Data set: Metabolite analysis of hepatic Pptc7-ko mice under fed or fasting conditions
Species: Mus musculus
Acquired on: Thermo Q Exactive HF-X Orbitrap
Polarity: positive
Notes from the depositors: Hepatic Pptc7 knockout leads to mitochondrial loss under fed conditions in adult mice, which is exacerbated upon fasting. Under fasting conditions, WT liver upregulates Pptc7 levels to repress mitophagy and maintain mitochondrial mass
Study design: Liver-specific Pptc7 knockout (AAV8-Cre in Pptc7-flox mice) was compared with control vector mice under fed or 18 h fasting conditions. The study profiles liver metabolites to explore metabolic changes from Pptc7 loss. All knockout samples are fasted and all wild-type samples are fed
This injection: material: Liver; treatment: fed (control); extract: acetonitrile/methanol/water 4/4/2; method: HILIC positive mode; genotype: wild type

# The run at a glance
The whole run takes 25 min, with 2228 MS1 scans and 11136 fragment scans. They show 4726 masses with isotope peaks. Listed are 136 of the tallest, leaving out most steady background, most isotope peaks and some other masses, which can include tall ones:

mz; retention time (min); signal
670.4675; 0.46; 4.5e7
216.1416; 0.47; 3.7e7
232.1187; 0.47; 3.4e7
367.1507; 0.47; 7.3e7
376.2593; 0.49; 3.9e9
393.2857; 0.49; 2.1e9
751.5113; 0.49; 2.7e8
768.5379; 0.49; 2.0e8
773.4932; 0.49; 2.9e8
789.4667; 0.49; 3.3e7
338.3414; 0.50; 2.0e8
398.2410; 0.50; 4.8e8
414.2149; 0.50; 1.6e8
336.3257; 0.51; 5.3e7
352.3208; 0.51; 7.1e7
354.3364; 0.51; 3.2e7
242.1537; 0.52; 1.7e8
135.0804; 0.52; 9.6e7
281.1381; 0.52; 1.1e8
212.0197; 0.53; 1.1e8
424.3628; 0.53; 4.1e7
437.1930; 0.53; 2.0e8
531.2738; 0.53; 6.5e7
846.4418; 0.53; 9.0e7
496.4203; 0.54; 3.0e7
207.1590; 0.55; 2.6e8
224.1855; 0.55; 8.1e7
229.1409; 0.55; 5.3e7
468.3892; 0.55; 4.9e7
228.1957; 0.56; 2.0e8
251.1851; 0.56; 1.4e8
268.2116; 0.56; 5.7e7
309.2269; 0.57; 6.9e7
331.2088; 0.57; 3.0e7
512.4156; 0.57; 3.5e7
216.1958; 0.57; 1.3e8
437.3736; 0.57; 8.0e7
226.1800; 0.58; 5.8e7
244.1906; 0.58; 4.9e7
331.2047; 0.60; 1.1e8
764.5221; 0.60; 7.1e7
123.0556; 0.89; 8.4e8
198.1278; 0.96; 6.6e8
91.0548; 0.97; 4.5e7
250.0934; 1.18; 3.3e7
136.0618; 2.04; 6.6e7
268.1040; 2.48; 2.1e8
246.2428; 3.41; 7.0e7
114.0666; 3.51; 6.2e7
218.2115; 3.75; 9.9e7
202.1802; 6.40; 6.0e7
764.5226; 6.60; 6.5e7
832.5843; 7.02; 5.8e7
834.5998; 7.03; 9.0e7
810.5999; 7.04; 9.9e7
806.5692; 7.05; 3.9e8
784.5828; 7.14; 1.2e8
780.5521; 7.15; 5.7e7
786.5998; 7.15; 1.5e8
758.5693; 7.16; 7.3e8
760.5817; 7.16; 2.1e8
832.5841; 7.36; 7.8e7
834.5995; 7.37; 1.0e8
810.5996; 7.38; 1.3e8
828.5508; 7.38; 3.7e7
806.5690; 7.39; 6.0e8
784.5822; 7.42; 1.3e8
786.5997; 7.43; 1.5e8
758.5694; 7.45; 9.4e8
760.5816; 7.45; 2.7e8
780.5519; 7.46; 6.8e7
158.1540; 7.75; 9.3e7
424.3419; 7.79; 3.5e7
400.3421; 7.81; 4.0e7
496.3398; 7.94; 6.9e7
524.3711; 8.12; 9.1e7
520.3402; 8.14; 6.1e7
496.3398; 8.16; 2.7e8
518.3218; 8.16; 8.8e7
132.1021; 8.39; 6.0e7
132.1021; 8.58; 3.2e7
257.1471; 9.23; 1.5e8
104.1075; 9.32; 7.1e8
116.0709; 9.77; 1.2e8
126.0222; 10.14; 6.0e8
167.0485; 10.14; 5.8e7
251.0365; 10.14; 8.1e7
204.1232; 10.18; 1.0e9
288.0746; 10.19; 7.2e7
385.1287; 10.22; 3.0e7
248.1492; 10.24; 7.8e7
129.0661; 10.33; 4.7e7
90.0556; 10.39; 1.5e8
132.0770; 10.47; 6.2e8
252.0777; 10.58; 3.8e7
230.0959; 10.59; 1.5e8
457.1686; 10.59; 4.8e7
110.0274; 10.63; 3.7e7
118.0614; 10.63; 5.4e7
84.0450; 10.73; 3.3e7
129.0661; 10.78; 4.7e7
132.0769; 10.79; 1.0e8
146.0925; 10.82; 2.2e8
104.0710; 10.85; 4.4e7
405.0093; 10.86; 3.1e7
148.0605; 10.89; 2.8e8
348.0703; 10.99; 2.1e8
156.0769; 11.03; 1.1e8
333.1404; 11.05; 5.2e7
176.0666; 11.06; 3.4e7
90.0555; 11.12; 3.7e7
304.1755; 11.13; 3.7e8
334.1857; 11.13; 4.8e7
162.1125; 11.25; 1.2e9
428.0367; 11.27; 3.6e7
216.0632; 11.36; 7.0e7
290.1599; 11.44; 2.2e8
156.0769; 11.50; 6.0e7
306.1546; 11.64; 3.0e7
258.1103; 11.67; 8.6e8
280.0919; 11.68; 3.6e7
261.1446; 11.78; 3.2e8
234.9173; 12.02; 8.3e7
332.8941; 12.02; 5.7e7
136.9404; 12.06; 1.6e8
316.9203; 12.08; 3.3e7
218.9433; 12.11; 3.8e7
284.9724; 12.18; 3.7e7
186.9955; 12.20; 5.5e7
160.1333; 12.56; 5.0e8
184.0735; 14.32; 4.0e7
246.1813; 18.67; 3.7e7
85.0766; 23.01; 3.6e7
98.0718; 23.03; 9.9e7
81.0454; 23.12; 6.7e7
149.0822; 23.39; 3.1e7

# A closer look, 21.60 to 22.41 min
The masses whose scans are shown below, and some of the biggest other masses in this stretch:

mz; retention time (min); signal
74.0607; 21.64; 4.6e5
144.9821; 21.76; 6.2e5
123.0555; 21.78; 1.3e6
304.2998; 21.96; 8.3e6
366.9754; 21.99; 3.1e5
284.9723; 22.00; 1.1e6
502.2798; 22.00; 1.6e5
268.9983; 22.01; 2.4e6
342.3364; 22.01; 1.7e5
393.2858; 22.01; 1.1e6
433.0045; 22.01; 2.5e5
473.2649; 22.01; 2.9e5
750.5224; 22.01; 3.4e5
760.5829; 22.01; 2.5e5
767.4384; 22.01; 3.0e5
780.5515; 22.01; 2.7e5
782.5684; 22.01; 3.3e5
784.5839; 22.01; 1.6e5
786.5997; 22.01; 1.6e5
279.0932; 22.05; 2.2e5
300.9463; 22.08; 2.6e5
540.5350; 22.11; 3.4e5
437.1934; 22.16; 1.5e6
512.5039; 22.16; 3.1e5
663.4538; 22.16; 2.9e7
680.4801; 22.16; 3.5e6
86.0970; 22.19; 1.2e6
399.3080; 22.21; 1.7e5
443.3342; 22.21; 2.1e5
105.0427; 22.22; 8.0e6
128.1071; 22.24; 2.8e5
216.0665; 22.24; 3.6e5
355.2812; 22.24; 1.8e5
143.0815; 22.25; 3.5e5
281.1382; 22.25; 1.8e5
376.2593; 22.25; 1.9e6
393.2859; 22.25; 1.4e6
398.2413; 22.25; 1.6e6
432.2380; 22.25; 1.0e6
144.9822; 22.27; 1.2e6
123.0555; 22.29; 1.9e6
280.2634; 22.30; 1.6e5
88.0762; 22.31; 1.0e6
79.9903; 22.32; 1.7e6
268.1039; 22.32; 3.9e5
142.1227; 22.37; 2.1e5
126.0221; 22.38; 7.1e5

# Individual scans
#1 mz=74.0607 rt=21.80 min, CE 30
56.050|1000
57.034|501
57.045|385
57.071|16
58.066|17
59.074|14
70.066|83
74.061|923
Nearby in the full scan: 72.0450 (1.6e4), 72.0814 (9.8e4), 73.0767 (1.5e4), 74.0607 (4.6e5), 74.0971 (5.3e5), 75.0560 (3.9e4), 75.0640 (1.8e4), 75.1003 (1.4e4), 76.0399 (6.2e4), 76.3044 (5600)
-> Best ion formula, uncertain: C3H8NO+. The spectrum may be mixed.
Ranked candidates for C3H7NO [M+H]+: 2-aminoprop-2-en-1-ol, C=C(N)CO 15% | N-Methylacetamide, CNC(C)=O 11% | Propanamide, CCC(N)=O 9% | 3-aminoprop-2-en-1-ol, NC=CCO 8% | Aminoacetone, CC(=O)CN 7% | not listed 50%
Fragment ions: 56.050 C3H6N+ loss of H2O | 57.034 C3H5O+ loss of NH3 | 74.061 C3H8NO+ precursor

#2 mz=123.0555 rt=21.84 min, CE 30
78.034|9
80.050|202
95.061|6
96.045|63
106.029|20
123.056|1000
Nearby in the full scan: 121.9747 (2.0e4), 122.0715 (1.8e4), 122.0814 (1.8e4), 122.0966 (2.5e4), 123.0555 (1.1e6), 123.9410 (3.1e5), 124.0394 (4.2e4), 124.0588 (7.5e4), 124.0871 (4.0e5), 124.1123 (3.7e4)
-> [M+H]+ of C6H6N2O, probably Nicotinamide, NC(=O)c1cccnc1. Class: Pyridines and derivatives.
Ranked candidates for C6H6N2O [M+H]+: Nicotinamide, NC(=O)c1cccnc1 73% | not listed 27%
Fragment ions: 78.034 C5H4N+ loss of CH3NO | 80.050 C5H6N+ loss of HNCO | 96.045 C5H6NO+ loss of HCN | 106.029 C6H4NO+ loss of NH3 | 123.056 C6H7N2O+ precursor

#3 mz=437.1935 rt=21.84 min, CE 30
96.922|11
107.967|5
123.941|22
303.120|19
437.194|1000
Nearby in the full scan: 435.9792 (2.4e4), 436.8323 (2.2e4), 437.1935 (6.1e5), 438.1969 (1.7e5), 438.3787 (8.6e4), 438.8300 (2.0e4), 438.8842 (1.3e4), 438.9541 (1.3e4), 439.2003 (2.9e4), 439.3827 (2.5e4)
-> Best ion formula, uncertain: C24H30NaO6+. A better scan would help confirm this.

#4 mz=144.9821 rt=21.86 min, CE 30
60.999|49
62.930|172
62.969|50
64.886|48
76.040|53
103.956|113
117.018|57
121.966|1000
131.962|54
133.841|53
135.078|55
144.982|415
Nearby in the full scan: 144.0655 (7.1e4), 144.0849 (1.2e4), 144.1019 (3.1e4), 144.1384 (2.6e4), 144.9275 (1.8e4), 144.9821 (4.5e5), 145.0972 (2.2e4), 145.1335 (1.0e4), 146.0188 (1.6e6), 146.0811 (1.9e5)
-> Likely inorganic or metal-containing ion.

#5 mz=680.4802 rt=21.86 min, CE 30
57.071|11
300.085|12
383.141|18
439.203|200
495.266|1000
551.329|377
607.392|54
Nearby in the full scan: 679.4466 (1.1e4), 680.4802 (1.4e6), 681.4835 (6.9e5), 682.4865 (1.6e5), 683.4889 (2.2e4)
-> Best ion formula, uncertain: C42H67NO4P+.

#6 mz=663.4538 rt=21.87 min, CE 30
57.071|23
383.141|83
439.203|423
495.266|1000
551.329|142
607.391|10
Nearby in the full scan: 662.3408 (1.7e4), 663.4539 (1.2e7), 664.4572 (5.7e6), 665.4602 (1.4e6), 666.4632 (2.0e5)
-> Composition C42H64O4P+; not identified further.

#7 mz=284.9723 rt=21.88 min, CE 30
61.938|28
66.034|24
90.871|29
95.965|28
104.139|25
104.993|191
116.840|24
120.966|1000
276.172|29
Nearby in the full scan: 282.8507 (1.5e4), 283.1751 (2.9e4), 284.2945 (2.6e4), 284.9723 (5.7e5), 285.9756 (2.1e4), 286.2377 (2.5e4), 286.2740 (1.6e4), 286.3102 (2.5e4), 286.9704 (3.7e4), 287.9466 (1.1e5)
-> Probably not a sample metabolite as such: salt cluster ion, C4H9O8PNa3+.

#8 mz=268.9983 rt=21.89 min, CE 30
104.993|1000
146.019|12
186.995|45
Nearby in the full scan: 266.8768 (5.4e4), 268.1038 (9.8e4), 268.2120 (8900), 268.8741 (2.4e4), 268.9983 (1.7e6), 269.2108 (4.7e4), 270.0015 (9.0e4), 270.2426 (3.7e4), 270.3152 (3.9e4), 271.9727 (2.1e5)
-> Probably not a sample metabolite as such: salt cluster ion, C6H9O6Na4+. A better scan would help confirm this.

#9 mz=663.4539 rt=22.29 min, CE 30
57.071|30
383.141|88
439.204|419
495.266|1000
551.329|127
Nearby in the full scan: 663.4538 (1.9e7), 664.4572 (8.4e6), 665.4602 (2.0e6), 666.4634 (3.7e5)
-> Likely Tris(2,4-di-tert-butylphenyl)phosphate, CC(C)(C)c1ccc(OP(=O)(Oc2ccc(C(C)(C)C)cc2C(C)(C)C)Oc2ccc(C(C)(C)C)cc2C(C)(C)C)c(C(C)(C)C)c1 or a close isomer (C42H63O4P, [M+H]+). Class: Organic phosphoric acids and derivatives.
Ranked candidates for C42H63O4P [M+H]+: Tris(2,4-di-tert-butylphenyl)phosphate, CC(C)(C)c1ccc(OP(=O)(Oc2ccc(C(C)(C)C)cc2C(C)(C)C)Oc2ccc(C(C)(C)C)cc2C(C)(C)C)c(C(C)(C)C)c1 43% | tris(3,5-ditert-butylphenyl) phosphate, CC(C)(C)c1cc(OP(=O)(Oc2cc(C(C)(C)C)cc(C(C)(C)C)c2)Oc2cc(C(C)(C)C)cc(C(C)(C)C)c2)cc(C(C)(C)C)c1 3% | not listed 54%
Fragment ions: 495.266 C30H40O4P+

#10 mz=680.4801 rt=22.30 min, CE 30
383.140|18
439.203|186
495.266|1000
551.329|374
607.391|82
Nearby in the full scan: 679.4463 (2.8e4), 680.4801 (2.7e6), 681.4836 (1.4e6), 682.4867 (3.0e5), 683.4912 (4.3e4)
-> Composition C42H67NO4P+; not identified further. This ion alone may not settle the call.

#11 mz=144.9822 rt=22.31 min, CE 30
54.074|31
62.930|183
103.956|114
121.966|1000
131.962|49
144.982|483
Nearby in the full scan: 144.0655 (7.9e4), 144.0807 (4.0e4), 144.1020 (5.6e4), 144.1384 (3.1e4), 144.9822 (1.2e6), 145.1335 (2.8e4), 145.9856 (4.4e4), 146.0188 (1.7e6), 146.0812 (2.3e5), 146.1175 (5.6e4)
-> Likely inorganic or metal-containing ion.

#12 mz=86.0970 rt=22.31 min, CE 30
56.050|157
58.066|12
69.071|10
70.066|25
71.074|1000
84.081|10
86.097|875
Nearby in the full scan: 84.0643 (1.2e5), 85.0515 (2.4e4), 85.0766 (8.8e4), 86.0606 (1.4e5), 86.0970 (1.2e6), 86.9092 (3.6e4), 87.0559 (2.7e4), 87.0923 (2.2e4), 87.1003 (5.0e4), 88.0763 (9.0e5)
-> Best ion formula, uncertain: C5H12N+.
Ranked candidates: n,n,n-trimethylethenaminium, C=C[N+](C)(C)C as [M]+ 17% | diethyl(methanidylidene)azanium, [CH-]=[N+](CC)CC as [M+H]+ 7% | N-ethenyl-N-methylethanamine, C=CN(C)CC as [M+H]+ 3% | not listed 73%
Fragment ions: 56.050 C3H6N+ loss of C2H6 | 86.097 C5H12N+ precursor

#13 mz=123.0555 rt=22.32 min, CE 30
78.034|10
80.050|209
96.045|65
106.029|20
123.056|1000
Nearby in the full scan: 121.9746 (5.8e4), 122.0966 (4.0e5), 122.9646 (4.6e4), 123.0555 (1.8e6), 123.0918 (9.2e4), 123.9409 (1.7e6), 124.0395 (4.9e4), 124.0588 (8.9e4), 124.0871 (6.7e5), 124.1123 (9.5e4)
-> [M+H]+ of C6H6N2O; best candidate, uncertain: Nicotinamide, NC(=O)c1cccnc1. Class: Pyridines and derivatives.
Ranked candidates for C6H6N2O [M+H]+: Nicotinamide, NC(=O)c1cccnc1 65% | not listed 35%
Fragment ions: 78.034 C5H4N+ loss of CH3NO | 80.050 C5H6N+ loss of HNCO | 96.045 C5H6NO+ loss of HCN | 106.029 C6H4NO+ loss of NH3 | 123.056 C6H7N2O+ precursor

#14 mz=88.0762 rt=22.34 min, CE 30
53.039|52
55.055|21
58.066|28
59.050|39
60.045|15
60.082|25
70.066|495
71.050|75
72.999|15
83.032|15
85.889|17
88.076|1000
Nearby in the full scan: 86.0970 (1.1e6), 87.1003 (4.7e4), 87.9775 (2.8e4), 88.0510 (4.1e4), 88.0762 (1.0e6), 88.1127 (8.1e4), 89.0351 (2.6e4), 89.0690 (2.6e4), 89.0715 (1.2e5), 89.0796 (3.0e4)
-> Likely formula C4H9NO ([M+H]+, ion C4H10NO+).
Ranked candidates for C4H9NO [M+H]+: 2-methylazetidin-2-ol, CC1(O)CCN1 4% | 3-aminobut-3-en-2-ol, C=C(N)C(C)O 4% | 1-imino-2-methylpropan-2-ol, CC(C)(O)C=N 3% | not listed 89%
Fragment ions: 53.039 C4H5+ loss of H2O + NH3 | 58.066 C3H8N+ loss of CH2O | 59.050 C3H7O+ loss of CH3N | 60.082 C3H10N+ loss of CO | 70.066 C4H8N+ loss of H2O | 71.050 C4H7O+ loss of NH3 | 88.076 C4H10NO+ precursor

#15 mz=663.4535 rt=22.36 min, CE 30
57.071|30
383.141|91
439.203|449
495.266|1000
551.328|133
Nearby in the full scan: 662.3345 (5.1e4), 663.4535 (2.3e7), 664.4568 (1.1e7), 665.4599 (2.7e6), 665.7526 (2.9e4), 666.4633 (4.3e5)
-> Composition C42H64O4P+; not identified further.

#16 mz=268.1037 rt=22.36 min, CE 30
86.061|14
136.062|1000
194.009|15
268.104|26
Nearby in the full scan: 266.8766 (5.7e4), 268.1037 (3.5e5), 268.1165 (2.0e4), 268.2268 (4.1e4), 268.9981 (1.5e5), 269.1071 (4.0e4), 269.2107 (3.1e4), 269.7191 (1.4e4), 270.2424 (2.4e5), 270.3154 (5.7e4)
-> [M+H]+ of C10H13N5O4; best candidate, uncertain: Adenosine, Nc1ncnc2c1ncn2C1OC(CO)C(O)C1O. Class: Purine nucleosides.
Ranked candidates for C10H13N5O4 [M+H]+: Adenosine, Nc1ncnc2c1ncn2C1OC(CO)C(O)C1O 64% | not listed 36%
Fragment ions: 136.062 C5H6N5+ | 268.104 C10H14N5O4+ precursor

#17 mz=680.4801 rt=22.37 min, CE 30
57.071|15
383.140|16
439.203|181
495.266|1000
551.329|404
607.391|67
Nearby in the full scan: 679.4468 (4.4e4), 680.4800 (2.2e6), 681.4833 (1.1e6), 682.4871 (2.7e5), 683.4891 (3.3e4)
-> Best ion formula, uncertain: C42H67NO4P+.

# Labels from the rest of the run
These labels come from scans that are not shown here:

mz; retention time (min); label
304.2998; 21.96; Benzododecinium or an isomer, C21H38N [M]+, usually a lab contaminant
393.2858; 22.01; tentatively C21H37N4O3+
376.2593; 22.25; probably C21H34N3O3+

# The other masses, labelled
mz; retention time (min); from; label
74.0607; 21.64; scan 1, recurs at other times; tentatively C3H8NO+ (the spectrum may be mixed) (perhaps background, or a peak's tail)
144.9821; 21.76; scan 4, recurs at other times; probably an inorganic or metal-containing ion (perhaps background, or a peak's tail)
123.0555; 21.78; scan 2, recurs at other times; likely Nicotinamide, C6H6N2O [M+H]+ (perhaps background, or a peak's tail)
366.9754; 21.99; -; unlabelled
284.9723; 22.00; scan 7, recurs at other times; probably a salt cluster ion (perhaps background, or a peak's tail)
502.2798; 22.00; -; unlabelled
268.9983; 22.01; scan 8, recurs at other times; probably a salt cluster ion (perhaps background, or a peak's tail)
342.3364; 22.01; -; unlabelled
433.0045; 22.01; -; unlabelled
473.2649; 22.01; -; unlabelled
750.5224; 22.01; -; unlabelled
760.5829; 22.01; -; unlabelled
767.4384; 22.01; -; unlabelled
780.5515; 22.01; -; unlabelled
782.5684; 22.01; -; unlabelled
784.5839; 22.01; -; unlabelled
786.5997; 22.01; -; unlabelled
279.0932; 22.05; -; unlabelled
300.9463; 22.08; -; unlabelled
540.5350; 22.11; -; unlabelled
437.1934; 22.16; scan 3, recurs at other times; tentatively C24H30NaO6+ (perhaps background, or a peak's tail)
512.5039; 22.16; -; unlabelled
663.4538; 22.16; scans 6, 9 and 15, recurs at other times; likely Tris(2,4-di-tert-butylphenyl)phosphate or an isomer, C42H63O4P [M+H]+, usually a lab contaminant (perhaps background, or a peak's tail)
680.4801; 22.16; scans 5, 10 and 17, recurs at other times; tentatively C42H67NO4P+ (perhaps background, or a peak's tail)
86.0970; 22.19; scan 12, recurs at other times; tentatively C5H12N+ (perhaps background, or a peak's tail)
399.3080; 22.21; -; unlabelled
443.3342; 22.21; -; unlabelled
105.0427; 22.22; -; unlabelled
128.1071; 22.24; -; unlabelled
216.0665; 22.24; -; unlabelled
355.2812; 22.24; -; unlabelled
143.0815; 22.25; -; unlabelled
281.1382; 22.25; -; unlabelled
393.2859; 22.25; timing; probably [M+NH4]+ of the molecule that gives 376.2593 (C21H33N3O3)
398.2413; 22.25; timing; probably [M+Na]+ of the molecule that gives 376.2593 (C21H33N3O3)
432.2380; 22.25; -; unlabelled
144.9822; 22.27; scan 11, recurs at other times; probably an inorganic or metal-containing ion (perhaps background, or a peak's tail)
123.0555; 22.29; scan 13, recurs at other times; tentatively Nicotinamide, C6H6N2O [M+H]+ (perhaps background, or a peak's tail)
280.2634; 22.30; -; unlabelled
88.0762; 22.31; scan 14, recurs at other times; probably C4H9NO [M+H]+ (perhaps background, or a peak's tail)
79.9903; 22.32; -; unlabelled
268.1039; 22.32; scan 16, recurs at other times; tentatively Adenosine, C10H13N5O4 [M+H]+ (perhaps background, or a peak's tail)
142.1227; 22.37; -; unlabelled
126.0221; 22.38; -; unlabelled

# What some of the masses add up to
- At 22.25 min, 3 masses probably come from one molecule, C21H33N3O3: 376.2593 [M+H]+, 398.2413 [M+Na]+ and 393.2859 [M+NH4]+.